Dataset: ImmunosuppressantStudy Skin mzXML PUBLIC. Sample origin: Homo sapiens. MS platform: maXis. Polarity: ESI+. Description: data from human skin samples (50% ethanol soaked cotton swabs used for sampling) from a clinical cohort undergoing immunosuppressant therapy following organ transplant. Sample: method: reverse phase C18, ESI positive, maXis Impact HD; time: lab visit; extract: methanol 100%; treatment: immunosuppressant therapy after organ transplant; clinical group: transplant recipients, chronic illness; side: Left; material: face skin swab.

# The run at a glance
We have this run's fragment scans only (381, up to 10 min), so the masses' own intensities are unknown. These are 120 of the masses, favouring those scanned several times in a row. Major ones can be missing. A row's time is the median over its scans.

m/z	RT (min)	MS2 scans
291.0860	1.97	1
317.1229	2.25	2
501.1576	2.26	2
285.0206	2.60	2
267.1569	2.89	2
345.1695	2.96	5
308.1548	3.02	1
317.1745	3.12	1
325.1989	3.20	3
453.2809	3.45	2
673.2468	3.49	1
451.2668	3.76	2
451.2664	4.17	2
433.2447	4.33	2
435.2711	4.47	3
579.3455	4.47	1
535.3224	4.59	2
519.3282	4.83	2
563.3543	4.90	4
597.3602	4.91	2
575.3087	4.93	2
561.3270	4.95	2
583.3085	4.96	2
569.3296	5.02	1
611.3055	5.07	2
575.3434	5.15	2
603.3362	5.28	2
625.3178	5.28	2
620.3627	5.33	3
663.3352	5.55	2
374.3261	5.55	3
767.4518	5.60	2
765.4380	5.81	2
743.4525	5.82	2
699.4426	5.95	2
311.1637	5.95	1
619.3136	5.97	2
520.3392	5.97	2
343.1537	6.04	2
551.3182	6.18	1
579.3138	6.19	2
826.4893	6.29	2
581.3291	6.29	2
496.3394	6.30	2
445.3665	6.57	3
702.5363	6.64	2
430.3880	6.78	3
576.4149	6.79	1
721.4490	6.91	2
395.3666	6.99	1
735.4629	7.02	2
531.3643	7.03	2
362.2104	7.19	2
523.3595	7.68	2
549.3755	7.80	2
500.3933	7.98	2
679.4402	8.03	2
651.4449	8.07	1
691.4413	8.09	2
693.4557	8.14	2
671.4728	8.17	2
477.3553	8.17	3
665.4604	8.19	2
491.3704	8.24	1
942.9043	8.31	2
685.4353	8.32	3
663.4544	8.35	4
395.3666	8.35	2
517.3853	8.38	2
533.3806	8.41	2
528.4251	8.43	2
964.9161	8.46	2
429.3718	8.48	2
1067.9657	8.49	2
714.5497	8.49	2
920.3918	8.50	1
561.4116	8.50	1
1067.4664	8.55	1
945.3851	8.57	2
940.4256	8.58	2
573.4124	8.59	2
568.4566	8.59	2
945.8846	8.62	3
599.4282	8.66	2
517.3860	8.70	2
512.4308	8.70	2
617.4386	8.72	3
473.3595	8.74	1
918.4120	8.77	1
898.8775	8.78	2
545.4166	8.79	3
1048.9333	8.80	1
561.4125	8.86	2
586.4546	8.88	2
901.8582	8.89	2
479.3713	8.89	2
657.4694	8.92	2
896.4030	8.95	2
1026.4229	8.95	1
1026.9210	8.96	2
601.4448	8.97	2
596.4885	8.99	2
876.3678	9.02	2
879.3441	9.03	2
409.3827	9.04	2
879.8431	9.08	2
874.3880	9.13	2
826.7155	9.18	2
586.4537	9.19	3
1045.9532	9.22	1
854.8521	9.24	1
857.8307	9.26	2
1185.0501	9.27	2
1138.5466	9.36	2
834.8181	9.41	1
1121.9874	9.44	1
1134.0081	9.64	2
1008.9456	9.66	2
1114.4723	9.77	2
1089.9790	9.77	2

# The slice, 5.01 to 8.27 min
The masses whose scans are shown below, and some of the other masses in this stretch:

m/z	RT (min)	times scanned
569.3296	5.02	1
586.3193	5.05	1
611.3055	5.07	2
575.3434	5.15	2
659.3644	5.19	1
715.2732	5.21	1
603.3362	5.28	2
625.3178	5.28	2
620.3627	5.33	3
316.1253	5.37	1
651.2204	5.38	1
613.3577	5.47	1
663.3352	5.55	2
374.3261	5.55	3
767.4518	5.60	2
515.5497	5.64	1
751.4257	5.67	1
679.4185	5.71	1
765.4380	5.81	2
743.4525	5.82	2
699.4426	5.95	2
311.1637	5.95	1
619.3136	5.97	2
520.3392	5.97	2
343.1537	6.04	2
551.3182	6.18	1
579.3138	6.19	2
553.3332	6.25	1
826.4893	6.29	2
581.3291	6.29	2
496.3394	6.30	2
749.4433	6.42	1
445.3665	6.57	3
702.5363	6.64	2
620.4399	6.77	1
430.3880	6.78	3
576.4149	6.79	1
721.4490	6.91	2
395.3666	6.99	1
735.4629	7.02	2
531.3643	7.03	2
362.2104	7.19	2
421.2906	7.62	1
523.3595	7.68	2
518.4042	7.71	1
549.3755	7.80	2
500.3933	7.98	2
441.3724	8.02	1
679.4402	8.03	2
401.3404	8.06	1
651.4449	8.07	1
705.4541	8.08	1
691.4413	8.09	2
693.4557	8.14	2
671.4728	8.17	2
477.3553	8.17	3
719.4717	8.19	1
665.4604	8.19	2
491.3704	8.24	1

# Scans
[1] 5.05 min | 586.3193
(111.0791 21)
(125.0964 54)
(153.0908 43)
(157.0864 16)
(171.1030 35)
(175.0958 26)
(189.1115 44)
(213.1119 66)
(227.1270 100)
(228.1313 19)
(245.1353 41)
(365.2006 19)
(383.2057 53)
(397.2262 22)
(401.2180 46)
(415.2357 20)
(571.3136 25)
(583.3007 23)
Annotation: Low-mass fragments fit 157.0864 C8H13O3+.

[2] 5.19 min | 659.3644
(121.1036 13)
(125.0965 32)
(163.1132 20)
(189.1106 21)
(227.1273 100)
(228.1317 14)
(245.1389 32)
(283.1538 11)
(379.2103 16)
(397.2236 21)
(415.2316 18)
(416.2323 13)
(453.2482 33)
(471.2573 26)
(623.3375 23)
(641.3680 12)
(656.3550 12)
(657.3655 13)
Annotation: Low-mass fragments fit 125.0965 C8H13O+.

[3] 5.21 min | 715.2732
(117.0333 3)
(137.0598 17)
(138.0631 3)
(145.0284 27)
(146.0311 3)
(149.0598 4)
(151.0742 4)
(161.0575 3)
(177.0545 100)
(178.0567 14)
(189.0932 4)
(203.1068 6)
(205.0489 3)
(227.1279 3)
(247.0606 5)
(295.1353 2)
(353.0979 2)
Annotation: Best ion formula, uncertain: C40H43O12+.
Peak assignments: 247.0606 = C13H11O5+; 203.1068 = C13H15O2+; 177.0545 = C10H9O3+; 145.0284 = C9H5O2+; 137.0598 = C8H9O2+

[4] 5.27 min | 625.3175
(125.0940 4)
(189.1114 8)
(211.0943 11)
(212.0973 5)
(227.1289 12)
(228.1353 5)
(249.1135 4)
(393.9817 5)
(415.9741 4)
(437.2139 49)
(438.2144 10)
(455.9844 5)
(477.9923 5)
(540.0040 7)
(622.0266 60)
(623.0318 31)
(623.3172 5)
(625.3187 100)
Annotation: The ion is C30H50NaO12+.

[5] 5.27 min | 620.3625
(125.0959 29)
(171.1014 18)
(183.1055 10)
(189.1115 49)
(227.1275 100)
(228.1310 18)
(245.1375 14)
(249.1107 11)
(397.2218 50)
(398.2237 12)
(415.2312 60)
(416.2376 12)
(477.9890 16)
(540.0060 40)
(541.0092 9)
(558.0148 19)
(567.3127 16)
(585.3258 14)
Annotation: Best ion formula, uncertain: C30H54NO12+.
Peak assignments: 585.3258 = C30H49O11+; 415.2312 = C21H35O8+; 397.2218 = C21H33O7+; 249.1107 = C14H17O4+; 245.1375 = C12H21O5+; 227.1275 = C12H19O4+; 189.1115 = C9H17O4+; 171.1014 = C9H15O3+; 125.0959 = C8H13O+

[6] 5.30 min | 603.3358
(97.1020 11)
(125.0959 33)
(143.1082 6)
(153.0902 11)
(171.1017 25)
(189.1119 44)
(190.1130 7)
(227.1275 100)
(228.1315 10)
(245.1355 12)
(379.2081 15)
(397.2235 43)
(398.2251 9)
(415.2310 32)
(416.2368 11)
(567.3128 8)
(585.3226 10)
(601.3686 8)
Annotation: Best ion formula, uncertain: C30H51O12+.
Peak assignments: 415.2310 = C21H35O8+; 397.2235 = C21H33O7+; 227.1275 = C12H19O4+; 189.1119 = C9H17O4+; 171.1017 = C9H15O3+; 153.0902 = C9H13O2+; 125.0959 = C8H13O+; 97.1020 = C7H13+

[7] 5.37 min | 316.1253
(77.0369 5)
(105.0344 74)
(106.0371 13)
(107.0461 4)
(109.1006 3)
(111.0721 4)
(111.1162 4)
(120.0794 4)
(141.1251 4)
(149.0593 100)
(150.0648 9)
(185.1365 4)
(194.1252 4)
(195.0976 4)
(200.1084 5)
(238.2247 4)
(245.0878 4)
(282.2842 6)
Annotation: No annotation.

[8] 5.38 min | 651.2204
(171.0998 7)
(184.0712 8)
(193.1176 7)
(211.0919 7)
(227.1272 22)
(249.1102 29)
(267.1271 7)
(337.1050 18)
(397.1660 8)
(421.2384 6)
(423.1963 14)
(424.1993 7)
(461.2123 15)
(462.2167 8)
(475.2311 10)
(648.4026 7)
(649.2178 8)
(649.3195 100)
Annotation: The ion is C36H36NaO10+. A better scan would help confirm this.

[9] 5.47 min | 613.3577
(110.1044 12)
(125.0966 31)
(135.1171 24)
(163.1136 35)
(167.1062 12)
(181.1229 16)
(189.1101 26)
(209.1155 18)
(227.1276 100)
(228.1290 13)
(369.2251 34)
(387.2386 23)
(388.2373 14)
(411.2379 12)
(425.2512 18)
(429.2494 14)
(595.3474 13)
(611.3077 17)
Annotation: Best ion formula, uncertain: C32H53O11+.
Peak assignments: 595.3474 = C32H51O10+; 429.2494 = C22H37O8+; 425.2512 = C23H37O7+; 411.2379 = C22H35O7+; 387.2386 = C20H35O7+; 369.2251 = C20H33O6+; 227.1276 = C12H19O4+; 181.1229 = C11H17O2+; 167.1062 = C10H15O2+; 135.1171 = C10H15+; 125.0966 = C8H13O+

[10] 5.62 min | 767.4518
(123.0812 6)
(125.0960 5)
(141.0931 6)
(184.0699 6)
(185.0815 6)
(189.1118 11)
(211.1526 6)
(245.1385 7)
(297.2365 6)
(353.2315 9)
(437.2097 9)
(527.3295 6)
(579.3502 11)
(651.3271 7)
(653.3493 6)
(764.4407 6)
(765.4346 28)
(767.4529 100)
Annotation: Best ion formula, uncertain: C39H68NaO13+. This ion alone may not settle the call.
Peak assignments: 767.4529 = C39H68NaO13+ (precursor); 653.3493 = C32H54NaO12+; 245.1385 = C12H21O5+; 189.1118 = C9H17O4+; 185.0815 = C9H13O4+; 125.0960 = C8H13O+; 123.0812 = C8H11O+

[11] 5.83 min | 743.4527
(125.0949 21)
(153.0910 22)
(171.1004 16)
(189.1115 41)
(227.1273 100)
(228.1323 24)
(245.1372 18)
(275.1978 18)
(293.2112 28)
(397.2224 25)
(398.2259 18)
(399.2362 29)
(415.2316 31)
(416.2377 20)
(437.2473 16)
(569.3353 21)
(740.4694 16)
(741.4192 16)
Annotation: Unassigned.

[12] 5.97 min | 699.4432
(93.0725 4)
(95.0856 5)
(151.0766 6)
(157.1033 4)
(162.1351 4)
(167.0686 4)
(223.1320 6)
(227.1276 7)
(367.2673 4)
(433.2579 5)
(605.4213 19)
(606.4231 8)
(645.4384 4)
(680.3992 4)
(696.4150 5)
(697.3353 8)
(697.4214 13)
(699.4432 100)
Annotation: Low-mass fragments fit 95.0856 C7H11+.

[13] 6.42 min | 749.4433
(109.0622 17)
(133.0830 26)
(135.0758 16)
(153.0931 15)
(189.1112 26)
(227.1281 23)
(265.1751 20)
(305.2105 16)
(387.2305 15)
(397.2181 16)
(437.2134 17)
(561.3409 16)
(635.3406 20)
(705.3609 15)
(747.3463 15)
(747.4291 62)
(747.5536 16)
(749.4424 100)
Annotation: Not annotated.

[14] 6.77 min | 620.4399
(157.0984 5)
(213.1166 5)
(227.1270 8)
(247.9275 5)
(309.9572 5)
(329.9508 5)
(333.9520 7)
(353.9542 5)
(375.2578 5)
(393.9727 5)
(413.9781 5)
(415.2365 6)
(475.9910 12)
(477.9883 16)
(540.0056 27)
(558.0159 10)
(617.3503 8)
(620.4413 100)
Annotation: Best ion formula, uncertain: C32H62NO10+. The call may need more than this one scan.

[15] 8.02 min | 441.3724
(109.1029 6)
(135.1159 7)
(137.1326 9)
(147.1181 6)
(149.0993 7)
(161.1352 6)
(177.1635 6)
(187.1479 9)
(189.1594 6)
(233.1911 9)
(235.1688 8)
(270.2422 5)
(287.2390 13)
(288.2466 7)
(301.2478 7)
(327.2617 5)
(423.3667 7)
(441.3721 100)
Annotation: The ion is C30H49O2+.

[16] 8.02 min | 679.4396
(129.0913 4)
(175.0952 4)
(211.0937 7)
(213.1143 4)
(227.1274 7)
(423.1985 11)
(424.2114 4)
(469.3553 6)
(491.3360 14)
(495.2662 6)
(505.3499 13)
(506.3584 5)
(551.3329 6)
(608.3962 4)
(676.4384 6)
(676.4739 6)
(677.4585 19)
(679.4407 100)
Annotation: The ion is C36H64NaO10+. This ion alone may not settle the call.

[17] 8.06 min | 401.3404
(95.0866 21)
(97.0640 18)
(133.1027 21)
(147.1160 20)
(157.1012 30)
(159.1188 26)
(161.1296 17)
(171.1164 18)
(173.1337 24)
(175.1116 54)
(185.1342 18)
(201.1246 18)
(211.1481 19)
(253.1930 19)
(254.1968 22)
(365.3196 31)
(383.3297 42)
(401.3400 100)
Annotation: The ion is C27H45O2+.

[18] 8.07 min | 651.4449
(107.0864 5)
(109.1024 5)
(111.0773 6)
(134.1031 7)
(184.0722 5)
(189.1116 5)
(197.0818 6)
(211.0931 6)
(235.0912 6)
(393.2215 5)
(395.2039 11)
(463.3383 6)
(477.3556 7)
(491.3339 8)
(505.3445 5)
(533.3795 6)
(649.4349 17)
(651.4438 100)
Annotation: Best ion formula, uncertain: C35H64NaO9+.
Ranked candidates for C35H64O9 [M+Na]+: CCCCCCCCCCCCC(O)C(O)CCC(O)C1CCC(CCCC(O)C(O)CCC(O)CC2=CC(C)OC2=O)O1 (0.14); CCCCCCCCCCCCC(O)C1CCC(C(O)CCC(O)CC(O)CC(O)CCCC(O)CC2=CC(C)OC2=O)O1 (0.05); CCCCCCCCCCCCC(O)C(O)CCC(O)C1CCC(CC(O)CC(O)CCCC(O)CC2=CC(C)OC2=O)O1 (0.03); none of these (0.78)
Peak assignments: 651.4438 = C35H64NaO9+ (precursor); 533.3795 = C30H54NaO6+; 491.3339 = C27H48NaO6+; 463.3383 = C26H48NaO5+; 395.2039 = C19H32NaO7+; 211.0931 = C9H16NaO4+; 197.0818 = C10H13O4+; 189.1116 = C9H17O4+; 111.0773 = C5H12NaO+; 107.0864 = C8H11+

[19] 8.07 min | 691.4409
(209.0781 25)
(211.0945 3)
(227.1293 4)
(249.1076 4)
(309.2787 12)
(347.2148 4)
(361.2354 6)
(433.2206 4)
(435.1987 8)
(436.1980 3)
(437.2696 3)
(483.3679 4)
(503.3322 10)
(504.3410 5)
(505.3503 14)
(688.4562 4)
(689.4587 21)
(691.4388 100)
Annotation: Best ion formula, uncertain: C37H64NaO10+.
Peak assignments: 691.4388 = C37H64NaO10+ (precursor); 504.3410 = C28H49NaO6+•; 503.3322 = C28H48NaO6+; 435.1987 = C21H32NaO8+; 433.2206 = C22H34NaO7+; 309.2787 = C20H37O2+; 227.1293 = C12H19O4+; 211.0945 = C9H16NaO4+; 209.0781 = C9H14NaO4+

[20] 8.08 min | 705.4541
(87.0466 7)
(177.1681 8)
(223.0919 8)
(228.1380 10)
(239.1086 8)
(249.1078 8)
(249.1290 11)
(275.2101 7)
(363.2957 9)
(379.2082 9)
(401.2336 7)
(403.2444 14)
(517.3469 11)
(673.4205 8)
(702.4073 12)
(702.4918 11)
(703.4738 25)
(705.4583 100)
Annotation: No confident match or formula.

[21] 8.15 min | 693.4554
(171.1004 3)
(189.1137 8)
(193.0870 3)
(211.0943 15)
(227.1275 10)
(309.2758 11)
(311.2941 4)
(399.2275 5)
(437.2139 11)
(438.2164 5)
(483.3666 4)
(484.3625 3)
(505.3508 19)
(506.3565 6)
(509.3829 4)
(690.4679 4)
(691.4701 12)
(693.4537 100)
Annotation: Best ion formula, uncertain: C37H66NaO10+.
Peak assignments: 693.4537 = C37H66NaO10+ (precursor); 437.2139 = C21H34NaO8+; 311.2941 = C20H39O2+; 309.2758 = C18H38NaO2+; 227.1275 = C12H19O4+; 211.0943 = C9H16NaO4+; 193.0870 = C11H13O3+

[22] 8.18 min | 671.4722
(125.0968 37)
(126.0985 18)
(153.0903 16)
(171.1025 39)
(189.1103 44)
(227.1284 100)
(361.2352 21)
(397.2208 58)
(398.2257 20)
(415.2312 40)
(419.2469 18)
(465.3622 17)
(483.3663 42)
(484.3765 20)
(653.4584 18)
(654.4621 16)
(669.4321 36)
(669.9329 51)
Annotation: Best ion formula, uncertain: C37H67O10+.
Peak assignments: 653.4584 = C37H65O9+; 483.3663 = C28H51O6+; 415.2312 = C21H35O8+; 397.2208 = C21H33O7+; 361.2352 = C22H33O4+; 227.1284 = C12H19O4+; 171.1025 = C9H15O3+; 153.0903 = C9H13O2+; 125.0968 = C8H13O+

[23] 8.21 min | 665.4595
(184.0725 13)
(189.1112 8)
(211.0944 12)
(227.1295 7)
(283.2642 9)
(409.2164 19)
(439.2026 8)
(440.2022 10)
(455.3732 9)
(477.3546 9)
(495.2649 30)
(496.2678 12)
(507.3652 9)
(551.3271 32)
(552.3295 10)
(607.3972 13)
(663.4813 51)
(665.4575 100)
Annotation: The ion is C42H64O4P+. What was isolated is the M+2 isotope of that ion.

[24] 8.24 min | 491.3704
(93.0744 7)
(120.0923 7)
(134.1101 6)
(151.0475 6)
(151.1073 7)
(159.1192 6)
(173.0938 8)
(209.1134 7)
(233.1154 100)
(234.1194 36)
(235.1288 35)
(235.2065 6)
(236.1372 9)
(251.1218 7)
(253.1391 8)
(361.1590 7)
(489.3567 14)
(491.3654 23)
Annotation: Low-mass fragments fit 151.1073 C5H15N2O3+.

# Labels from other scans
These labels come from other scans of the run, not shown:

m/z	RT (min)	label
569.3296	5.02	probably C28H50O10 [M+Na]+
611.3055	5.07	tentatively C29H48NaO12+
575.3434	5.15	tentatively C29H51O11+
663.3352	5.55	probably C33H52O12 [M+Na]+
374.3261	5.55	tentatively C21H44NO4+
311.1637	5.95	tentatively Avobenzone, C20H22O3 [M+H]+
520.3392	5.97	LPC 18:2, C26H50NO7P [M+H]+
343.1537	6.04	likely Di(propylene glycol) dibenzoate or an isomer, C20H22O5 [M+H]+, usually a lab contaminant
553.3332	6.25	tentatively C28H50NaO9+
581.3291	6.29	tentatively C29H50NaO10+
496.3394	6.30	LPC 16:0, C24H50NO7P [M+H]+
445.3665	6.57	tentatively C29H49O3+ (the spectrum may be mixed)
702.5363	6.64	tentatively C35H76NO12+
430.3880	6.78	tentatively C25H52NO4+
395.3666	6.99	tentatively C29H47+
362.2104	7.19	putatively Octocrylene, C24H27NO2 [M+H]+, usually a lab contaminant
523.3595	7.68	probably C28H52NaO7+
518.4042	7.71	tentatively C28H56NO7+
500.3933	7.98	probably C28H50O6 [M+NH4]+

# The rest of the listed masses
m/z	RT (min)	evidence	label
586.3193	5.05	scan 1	unknown
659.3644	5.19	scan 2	unknown
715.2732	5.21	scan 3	tentatively C40H43O12+
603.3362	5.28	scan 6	tentatively C30H51O12+
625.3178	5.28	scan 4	probably C30H50NaO12+
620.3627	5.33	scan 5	tentatively C30H54NO12+
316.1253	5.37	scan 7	unknown
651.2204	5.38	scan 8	probably C36H36NaO10+
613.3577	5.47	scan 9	tentatively C32H53O11+
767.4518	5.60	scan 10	tentatively C39H68NaO13+
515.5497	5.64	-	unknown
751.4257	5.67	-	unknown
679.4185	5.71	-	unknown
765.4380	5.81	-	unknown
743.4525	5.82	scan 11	unknown
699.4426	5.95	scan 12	unknown
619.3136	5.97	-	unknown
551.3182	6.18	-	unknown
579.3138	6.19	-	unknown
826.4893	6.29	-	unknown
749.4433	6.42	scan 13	unknown
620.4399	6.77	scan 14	tentatively C32H62NO10+
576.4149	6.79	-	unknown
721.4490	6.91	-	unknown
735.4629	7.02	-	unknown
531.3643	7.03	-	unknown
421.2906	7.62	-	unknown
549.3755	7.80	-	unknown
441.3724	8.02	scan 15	probably C30H49O2+
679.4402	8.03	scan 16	probably C36H64NaO10+
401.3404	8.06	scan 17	probably C27H45O2+
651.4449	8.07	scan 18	tentatively C35H64NaO9+
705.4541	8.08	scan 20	unknown
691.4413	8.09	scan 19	tentatively C37H64NaO10+
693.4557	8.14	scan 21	tentatively C37H66NaO10+
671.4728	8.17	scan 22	tentatively C37H67O10+
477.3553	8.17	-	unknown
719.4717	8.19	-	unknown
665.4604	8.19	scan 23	perhaps an isotope peak of C42H64O4P+
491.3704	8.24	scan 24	unknown